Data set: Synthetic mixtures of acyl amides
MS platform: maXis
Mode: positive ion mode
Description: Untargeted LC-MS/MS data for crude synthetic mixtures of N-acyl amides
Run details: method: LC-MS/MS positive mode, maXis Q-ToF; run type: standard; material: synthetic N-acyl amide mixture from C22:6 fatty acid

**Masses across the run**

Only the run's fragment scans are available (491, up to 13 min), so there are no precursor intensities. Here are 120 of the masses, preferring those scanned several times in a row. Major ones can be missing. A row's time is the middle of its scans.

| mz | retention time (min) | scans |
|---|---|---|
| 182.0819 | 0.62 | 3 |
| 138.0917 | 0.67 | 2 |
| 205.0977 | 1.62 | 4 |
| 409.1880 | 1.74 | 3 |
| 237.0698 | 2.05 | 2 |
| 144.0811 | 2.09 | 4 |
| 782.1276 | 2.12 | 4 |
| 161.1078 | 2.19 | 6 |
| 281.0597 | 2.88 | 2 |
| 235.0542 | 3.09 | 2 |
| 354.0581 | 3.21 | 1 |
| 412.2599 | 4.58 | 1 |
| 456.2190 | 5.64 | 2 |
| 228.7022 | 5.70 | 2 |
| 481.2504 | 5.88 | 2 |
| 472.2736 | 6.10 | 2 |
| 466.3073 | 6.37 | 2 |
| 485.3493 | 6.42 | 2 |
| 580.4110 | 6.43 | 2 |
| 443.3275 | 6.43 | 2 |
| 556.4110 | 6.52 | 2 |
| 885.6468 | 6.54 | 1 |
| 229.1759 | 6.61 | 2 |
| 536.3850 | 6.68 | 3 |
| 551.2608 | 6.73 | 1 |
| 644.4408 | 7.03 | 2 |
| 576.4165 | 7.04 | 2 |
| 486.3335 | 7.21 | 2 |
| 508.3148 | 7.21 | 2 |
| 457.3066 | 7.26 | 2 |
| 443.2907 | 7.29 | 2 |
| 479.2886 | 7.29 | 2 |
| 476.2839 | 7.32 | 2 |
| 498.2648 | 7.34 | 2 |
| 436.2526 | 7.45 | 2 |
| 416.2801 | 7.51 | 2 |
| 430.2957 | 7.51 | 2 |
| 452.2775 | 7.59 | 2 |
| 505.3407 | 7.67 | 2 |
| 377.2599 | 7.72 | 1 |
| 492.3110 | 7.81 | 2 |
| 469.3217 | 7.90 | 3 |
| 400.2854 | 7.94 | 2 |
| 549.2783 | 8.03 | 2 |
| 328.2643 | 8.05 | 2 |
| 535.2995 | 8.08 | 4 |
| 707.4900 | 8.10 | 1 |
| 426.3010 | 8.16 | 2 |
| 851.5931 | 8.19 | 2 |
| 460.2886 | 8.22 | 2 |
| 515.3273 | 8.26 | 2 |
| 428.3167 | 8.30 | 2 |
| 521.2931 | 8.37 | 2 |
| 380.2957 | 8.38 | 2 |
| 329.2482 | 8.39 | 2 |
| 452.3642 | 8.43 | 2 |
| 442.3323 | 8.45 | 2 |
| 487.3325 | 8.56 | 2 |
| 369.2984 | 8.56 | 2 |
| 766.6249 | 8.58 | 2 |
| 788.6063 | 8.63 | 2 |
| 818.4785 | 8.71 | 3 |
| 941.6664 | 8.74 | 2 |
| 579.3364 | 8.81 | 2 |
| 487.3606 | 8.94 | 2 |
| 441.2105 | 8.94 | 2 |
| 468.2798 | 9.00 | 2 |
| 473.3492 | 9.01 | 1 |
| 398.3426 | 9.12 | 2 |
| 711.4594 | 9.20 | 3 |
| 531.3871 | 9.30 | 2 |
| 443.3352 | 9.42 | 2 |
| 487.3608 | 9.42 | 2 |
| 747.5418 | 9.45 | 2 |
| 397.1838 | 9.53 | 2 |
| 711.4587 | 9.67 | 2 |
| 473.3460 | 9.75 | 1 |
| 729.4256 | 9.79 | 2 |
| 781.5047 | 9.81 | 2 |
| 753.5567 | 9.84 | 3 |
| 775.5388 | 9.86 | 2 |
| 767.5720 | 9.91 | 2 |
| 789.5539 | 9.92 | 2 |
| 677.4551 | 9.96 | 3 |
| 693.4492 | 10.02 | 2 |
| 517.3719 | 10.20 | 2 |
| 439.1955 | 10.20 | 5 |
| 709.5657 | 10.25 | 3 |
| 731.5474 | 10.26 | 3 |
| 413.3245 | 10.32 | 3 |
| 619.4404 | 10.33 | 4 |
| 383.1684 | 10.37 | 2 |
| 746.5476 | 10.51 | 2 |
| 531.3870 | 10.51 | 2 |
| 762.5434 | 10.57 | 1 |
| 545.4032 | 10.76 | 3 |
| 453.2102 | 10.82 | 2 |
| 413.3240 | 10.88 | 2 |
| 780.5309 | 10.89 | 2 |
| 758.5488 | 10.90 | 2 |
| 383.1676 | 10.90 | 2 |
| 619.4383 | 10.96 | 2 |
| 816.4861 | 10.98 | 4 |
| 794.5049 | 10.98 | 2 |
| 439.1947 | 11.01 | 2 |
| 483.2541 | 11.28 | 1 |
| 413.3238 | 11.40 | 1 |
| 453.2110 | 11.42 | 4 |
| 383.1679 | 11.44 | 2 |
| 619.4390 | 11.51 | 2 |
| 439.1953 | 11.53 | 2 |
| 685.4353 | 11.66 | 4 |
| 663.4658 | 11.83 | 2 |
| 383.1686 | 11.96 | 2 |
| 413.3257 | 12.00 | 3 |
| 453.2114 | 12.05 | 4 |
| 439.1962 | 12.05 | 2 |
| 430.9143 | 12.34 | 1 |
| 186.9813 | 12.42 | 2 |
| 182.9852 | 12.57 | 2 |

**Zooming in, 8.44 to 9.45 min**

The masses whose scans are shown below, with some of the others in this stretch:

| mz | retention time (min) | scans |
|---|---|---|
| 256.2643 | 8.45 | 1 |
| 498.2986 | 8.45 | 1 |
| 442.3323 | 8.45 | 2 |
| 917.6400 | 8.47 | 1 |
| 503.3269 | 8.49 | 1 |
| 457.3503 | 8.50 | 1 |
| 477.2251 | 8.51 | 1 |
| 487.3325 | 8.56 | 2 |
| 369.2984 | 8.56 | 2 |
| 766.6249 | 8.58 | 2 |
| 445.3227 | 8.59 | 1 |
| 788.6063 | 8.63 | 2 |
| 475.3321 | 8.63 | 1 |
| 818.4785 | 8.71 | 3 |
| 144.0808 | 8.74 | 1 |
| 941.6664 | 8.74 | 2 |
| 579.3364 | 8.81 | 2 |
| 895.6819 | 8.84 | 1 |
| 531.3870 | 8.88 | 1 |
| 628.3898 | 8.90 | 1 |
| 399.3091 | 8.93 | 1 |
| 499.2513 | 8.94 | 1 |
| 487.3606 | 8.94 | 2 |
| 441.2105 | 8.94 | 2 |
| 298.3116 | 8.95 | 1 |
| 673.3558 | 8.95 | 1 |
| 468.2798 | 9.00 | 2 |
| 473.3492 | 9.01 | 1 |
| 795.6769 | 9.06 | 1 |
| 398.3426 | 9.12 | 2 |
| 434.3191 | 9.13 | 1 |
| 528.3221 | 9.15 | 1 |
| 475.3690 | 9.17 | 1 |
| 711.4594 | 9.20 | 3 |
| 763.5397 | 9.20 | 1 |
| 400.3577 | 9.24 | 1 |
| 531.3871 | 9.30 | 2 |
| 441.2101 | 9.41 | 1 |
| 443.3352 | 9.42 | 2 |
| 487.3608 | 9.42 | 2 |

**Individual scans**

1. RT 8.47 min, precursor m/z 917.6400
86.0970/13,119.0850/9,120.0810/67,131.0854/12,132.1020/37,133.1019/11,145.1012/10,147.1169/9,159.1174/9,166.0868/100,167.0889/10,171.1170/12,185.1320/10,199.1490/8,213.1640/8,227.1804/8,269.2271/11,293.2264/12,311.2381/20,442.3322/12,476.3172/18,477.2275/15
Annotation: Low-mass fragments fit 171.1170 C13H15+, 159.1174 C12H15+, 147.1169 C11H15+, 145.1012 C11H13+, 133.1019 C10H13+, 132.1020 C6H14NO2+, 131.0854 C10H11+, 120.0810 C8H10N+, 119.0850 C9H11+, 86.0970 C5H12N+. Possible markers: 120.0810 (phenylalanine immonium).

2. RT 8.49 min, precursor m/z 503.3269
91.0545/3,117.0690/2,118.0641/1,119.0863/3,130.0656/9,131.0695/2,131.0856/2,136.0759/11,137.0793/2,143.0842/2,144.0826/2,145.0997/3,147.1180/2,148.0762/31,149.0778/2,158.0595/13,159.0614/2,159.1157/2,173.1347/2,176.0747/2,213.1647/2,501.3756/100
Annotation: Low-mass fragments fit 136.0759 C8H10NO+, 130.0656 C9H8N+.

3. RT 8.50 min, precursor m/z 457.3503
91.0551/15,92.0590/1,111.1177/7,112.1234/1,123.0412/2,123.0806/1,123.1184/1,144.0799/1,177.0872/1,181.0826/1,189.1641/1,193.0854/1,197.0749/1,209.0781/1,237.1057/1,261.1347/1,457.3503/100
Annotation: Low-mass fragments fit 123.0806 C8H11O+, 111.1177 C8H15+, 91.0551 C7H7+. Possible markers: 91.0551 (benzyl or tropylium). Ranked ion formulas (unconfirmed): C24H50NaO6+, score 0.14.

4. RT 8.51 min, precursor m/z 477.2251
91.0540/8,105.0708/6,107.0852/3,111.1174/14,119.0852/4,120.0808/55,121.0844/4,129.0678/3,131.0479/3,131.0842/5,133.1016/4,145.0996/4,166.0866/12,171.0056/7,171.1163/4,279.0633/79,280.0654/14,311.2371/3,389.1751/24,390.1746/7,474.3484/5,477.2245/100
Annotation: Low-mass fragments fit 120.0808 C8H10N+, 119.0852 C9H11+, 111.1174 C8H15+, 91.0540 C7H7+. Possible markers: 120.0808 (phenylalanine immonium).

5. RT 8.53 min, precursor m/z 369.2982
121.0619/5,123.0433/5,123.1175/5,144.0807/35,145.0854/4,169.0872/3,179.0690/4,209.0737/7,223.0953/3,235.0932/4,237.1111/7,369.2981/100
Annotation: Low-mass fragments fit 144.0807 C10H10N+, 123.1175 C9H15+.

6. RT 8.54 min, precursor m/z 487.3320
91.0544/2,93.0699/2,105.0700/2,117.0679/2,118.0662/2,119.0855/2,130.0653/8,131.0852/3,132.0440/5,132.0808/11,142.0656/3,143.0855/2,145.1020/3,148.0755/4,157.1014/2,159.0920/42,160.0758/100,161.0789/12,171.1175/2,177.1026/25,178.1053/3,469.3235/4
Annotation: A weak lead: FA 22:6 amide of serotonin, C32H42N2O2, [M+H]+. Confidence 0.60.
Annotated peaks: 130.0653 C9H8N+; 132.0440 C8H6NO+; 132.0808 C9H10N+; 159.0920 C10H11N2+; 160.0758 C10H10NO+; 177.1026 C10H13N2O+

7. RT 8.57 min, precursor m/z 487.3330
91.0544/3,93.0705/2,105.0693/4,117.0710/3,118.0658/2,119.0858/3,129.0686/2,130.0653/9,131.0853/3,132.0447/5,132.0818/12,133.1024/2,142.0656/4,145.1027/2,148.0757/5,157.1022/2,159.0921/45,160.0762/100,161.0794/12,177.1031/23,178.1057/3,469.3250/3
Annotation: A weak lead: FA 22:6 amide of serotonin, C32H42N2O2, [M+H]+. Confidence 0.60.
Annotated peaks: 130.0653 C9H8N+; 132.0447 C8H6NO+; 132.0818 C9H10N+; 142.0656 C10H8N+; 148.0757 C9H10NO+; 159.0921 C10H11N2+; 160.0762 C10H10NO+; 177.1031 C10H13N2O+

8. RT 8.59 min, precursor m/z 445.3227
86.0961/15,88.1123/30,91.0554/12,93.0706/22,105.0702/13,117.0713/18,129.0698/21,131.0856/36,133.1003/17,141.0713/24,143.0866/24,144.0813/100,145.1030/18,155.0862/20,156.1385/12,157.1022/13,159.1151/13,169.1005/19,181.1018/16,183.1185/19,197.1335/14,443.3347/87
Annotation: Ion C30H41N2O+, likely [M+H]+ of C30H40N2O; structure open. Confidence 0.72.
Annotated peaks: 86.0961 C5H12N+; 88.1123 C5H14N+; 93.0706 C7H9+; 105.0702 C8H9+; 129.0698 C10H9+; 131.0856 C10H11+; 143.0866 C11H11+; 144.0813 C10H10N+; 155.0862 C12H11+; 156.1385 C9H18NO+; 157.1022 C12H13+; 169.1005 C13H13+; 181.1018 C14H13+; 197.1335 C15H17+

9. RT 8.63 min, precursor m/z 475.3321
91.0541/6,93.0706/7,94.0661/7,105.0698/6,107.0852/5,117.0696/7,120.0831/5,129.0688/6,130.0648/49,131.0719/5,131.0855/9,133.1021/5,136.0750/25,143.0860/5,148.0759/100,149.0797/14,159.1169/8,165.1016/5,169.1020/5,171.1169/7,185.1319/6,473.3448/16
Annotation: Low-mass fragments fit 171.1169 C13H15+, 169.1020 C13H13+, 159.1169 C12H15+, 143.0860 C11H11+, 131.0855 C10H11+, 130.0648 C9H8N+, 117.0696 C9H9+, 107.0852 C8H11+, 105.0698 C8H9+, 93.0706 C7H9+, 91.0541 C7H7+. Possible markers: 130.0648 (indole methylene).

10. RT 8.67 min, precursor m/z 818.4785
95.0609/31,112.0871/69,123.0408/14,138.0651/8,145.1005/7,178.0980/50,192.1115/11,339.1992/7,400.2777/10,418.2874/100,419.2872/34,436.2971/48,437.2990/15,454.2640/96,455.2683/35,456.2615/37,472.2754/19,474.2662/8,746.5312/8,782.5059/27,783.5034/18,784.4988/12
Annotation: Low-mass fragments fit 112.0871 C5H10N3+, 95.0609 C5H7N2+.

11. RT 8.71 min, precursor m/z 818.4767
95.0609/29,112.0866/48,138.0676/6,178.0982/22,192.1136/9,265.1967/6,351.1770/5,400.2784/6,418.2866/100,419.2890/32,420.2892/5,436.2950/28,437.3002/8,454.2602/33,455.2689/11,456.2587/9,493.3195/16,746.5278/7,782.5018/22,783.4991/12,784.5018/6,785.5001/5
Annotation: Neutral losses: HCl to 782.5018. Low-mass fragments fit 112.0866 C5H10N3+, 95.0609 C5H7N2+.

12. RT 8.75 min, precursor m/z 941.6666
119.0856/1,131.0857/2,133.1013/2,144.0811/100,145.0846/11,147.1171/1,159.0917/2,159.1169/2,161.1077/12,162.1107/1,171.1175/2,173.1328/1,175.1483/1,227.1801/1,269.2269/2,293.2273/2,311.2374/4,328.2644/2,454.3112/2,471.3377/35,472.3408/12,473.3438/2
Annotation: Tentative composition C64H85N4O2+. This ion alone may not settle the call. Confidence 0.73.
Annotated peaks: 144.0811 C10H10N+; 161.1077 C10H13N2+; 471.3377 C32H43N2O+

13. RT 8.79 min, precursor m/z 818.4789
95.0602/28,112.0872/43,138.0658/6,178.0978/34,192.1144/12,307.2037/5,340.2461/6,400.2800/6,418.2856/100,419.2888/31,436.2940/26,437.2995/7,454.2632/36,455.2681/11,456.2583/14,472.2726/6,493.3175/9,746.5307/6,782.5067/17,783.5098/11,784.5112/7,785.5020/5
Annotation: Low-mass fragments fit 138.0658 C6H8N3O+, 112.0872 C5H10N3+, 95.0602 C5H7N2+.

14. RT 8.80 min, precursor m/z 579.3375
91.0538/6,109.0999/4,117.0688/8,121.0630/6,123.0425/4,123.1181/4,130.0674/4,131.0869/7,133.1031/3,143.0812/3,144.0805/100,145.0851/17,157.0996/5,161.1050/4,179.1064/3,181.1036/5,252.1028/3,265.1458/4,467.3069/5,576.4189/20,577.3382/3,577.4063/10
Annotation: Low-mass fragments fit 144.0805 C10H10N+, 91.0538 C7H7+.

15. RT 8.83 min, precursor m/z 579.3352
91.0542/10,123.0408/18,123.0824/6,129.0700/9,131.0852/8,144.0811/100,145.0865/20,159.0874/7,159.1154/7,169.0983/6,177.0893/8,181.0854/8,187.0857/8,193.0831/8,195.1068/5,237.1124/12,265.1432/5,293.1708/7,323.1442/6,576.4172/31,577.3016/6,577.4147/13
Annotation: Low-mass fragments fit 144.0811 C10H10N+, 131.0852 C10H11+, 129.0700 C10H9+, 91.0542 C7H7+.

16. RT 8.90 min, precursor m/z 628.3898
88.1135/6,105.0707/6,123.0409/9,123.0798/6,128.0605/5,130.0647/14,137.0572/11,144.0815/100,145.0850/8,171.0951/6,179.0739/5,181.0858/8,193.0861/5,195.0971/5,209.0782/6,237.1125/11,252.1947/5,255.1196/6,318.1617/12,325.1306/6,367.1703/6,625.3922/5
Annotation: Low-mass fragments fit 144.0815 C10H10N+, 130.0647 C9H8N+, 105.0707 C8H9+.

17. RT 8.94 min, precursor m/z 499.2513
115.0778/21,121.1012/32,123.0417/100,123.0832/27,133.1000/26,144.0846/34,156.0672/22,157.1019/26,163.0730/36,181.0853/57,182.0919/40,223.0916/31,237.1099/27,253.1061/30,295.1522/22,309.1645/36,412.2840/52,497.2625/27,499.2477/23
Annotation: Low-mass fragments fit 157.1019 C12H13+, 121.1012 C9H13+.

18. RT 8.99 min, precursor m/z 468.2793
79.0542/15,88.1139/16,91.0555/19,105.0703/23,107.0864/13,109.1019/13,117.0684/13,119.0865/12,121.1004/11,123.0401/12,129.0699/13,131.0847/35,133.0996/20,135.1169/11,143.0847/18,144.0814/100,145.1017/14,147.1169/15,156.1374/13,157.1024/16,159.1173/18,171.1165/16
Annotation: Low-mass fragments fit 171.1165 C13H15+, 159.1173 C12H15+, 147.1169 C11H15+, 145.1017 C11H13+, 144.0814 C10H10N+, 135.1169 C10H15+, 129.0699 C10H9+, 109.1019 C8H13+, 107.0864 C8H11+, 105.0703 C8H9+, 79.0542 C6H7+.

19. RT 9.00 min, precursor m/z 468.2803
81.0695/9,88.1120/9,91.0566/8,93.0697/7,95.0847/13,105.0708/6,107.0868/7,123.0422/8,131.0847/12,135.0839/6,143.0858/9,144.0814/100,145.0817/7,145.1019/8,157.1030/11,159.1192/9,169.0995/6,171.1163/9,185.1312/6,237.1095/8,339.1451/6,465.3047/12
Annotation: Low-mass fragments fit 171.1163 C13H15+, 145.1019 C11H13+, 144.0814 C10H10N+, 143.0858 C11H11+, 93.0697 C7H9+, 88.1120 C5H14N+, 81.0695 C6H9+.

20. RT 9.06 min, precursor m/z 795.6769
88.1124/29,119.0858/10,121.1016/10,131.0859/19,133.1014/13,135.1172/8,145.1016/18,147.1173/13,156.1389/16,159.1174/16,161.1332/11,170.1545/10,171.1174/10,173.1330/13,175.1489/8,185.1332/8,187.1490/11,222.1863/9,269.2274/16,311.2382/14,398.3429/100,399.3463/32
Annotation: Tentative composition C54H87N2O2+. Confidence 0.56.
Annotated peaks: 88.1124 C5H14N+; 119.0858 C9H11+; 121.1016 C9H13+; 131.0859 C10H11+; 133.1014 C10H13+; 135.1172 C10H15+; 145.1016 C11H13+; 147.1173 C11H15+; 156.1389 C9H18NO+; 159.1174 C12H15+; 161.1332 C12H17+; 170.1545 C10H20NO+; 171.1174 C13H15+; 173.1330 C13H17+; 175.1489 C13H19+; 185.1332 C14H17+; 187.1490 C14H19+; 222.1863 C14H24NO+; 269.2274 C20H29+; 311.2382 C22H31O+; 398.3429 C27H44NO+

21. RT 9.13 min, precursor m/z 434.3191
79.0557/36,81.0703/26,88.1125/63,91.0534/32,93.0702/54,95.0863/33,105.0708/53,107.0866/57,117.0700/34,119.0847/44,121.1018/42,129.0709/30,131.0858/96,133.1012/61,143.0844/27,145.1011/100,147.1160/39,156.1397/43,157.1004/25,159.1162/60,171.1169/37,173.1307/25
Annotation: Low-mass fragments fit 171.1169 C13H15+, 145.1011 C11H13+, 133.1012 C10H13+, 131.0858 C10H11+, 121.1018 C9H13+, 117.0700 C9H9+, 95.0863 C7H11+, 93.0702 C7H9+, 88.1125 C5H14N+, 81.0703 C6H9+.

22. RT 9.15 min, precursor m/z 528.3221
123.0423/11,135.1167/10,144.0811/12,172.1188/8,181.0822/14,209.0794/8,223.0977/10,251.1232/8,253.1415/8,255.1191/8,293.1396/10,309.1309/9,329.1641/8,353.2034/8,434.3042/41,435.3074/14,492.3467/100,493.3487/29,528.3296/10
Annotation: Neutral losses: HCl to 492.3467. Low-mass fragments fit 172.1188 C6H14N5O+, 144.0811 C10H10N+, 135.1167 C10H15+.

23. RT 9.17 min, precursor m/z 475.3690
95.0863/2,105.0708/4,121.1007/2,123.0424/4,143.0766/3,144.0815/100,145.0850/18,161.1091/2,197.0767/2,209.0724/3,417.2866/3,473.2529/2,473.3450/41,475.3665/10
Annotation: Ion C32H47N2O+, likely [M+H]+ of C32H46N2O; structure open. Confidence 0.85. Class: Indoles and derivatives.
Annotated peaks: 105.0708 C8H9+; 144.0815 C10H10N+; 475.3665 C32H47N2O+ (precursor)

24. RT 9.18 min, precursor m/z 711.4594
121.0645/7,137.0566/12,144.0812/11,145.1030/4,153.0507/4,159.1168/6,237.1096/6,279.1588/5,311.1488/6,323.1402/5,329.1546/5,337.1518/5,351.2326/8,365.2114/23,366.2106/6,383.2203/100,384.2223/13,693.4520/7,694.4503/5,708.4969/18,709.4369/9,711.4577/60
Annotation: Low-mass fragments fit 159.1168 C12H15+, 144.0812 C10H10N+.

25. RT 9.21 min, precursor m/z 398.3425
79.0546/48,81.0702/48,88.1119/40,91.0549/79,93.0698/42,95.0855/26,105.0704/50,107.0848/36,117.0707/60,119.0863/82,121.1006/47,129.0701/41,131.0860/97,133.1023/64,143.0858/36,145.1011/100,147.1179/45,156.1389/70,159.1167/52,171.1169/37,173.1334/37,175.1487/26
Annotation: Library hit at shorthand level: *NCCCCC with * = one 22:6 acyl chain | C27H43NO | [M+H]+.
Annotated peaks: 79.0546 C6H7+; 81.0702 C6H9+; 88.1119 C5H14N+; 91.0549 C7H7+; 93.0698 C7H9+; 95.0855 C7H11+; 105.0704 C8H9+; 107.0848 C8H11+; 117.0707 C9H9+; 119.0863 C9H11+; 121.1006 C9H13+; 129.0701 C10H9+; 131.0860 C10H11+; 133.1023 C10H13+; 143.0858 C11H11+; 145.1011 C11H13+; 147.1179 C11H15+; 156.1389 C9H18NO+; 159.1167 C12H15+; 171.1169 C13H15+; 173.1334 C13H17+; 175.1487 C13H19+

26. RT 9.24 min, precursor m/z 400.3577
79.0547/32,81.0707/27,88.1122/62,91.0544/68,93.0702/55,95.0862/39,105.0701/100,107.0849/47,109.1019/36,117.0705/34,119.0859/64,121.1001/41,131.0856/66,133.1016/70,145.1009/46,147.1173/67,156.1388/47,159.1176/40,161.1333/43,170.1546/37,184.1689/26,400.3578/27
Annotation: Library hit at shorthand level: *NCCCCC with * = one 22:5 acyl chain | C27H45NO | [M+H]+.
Annotated peaks: 79.0547 C6H7+; 81.0707 C6H9+; 88.1122 C5H14N+; 91.0544 C7H7+; 93.0702 C7H9+; 95.0862 C7H11+; 105.0701 C8H9+; 107.0849 C8H11+; 109.1019 C8H13+; 117.0705 C9H9+; 119.0859 C9H11+; 131.0856 C10H11+; 133.1016 C10H13+; 145.1009 C11H13+; 147.1173 C11H15+; 156.1388 C9H18NO+; 159.1176 C12H15+; 161.1333 C12H17+; 170.1546 C10H20NO+; 184.1689 C11H22NO+; 400.3578 C27H46NO+ (precursor)

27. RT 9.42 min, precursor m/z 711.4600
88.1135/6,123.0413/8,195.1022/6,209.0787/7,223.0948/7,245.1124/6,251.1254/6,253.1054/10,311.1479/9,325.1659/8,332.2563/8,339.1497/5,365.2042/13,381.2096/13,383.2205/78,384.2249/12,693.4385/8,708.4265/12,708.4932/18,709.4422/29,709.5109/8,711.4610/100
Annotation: No annotation.

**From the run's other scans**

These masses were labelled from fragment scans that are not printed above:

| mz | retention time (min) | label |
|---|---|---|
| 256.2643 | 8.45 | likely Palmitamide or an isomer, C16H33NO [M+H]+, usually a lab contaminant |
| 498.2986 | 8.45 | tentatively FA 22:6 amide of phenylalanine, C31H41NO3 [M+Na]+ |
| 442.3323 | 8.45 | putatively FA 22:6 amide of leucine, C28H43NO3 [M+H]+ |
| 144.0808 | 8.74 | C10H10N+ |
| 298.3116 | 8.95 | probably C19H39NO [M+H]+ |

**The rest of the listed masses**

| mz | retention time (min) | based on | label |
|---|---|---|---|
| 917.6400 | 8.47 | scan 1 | unlabelled |
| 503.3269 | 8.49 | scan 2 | unlabelled |
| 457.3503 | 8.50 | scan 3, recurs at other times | unlabelled (perhaps background, or a peak's tail) |
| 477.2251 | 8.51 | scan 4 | unlabelled |
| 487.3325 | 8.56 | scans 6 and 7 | tentatively FA 22:6 amide of serotonin, C32H42N2O2 [M+H]+ |
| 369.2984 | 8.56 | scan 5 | unlabelled |
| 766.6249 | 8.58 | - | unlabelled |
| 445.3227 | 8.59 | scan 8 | probably C30H40N2O [M+H]+ |
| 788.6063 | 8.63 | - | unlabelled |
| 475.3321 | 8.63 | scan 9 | unlabelled |
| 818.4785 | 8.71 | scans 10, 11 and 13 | unlabelled |
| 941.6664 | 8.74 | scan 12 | tentatively C64H85N4O2+ |
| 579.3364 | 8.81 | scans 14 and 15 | unlabelled |
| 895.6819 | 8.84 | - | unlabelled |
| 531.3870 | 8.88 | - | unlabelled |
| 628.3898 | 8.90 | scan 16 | unlabelled |
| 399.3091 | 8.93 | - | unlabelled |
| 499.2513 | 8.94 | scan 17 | unlabelled |
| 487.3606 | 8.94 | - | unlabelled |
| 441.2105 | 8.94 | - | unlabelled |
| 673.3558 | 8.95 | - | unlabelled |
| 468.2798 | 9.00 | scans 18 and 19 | unlabelled |
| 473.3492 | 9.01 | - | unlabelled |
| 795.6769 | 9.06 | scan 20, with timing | probably [2M+H]+ of the molecule that gives 398.3426 (C27H43NO) |
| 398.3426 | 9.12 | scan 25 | probably C27H43NO [M+H]+ |
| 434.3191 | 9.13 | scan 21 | unlabelled |
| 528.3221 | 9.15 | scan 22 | unlabelled |
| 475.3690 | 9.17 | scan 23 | probably C32H46N2O [M+H]+ |
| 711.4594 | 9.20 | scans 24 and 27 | unlabelled |
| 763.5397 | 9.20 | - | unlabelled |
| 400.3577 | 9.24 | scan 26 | probably C27H45NO [M+H]+ |
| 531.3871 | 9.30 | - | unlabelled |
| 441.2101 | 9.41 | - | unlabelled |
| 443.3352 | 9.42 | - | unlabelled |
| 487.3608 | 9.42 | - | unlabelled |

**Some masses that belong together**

- At 9.12 min, 2 masses probably come from one molecule, C27H43NO: 398.3426 [M+H]+ and 795.6769 [2M+H]+.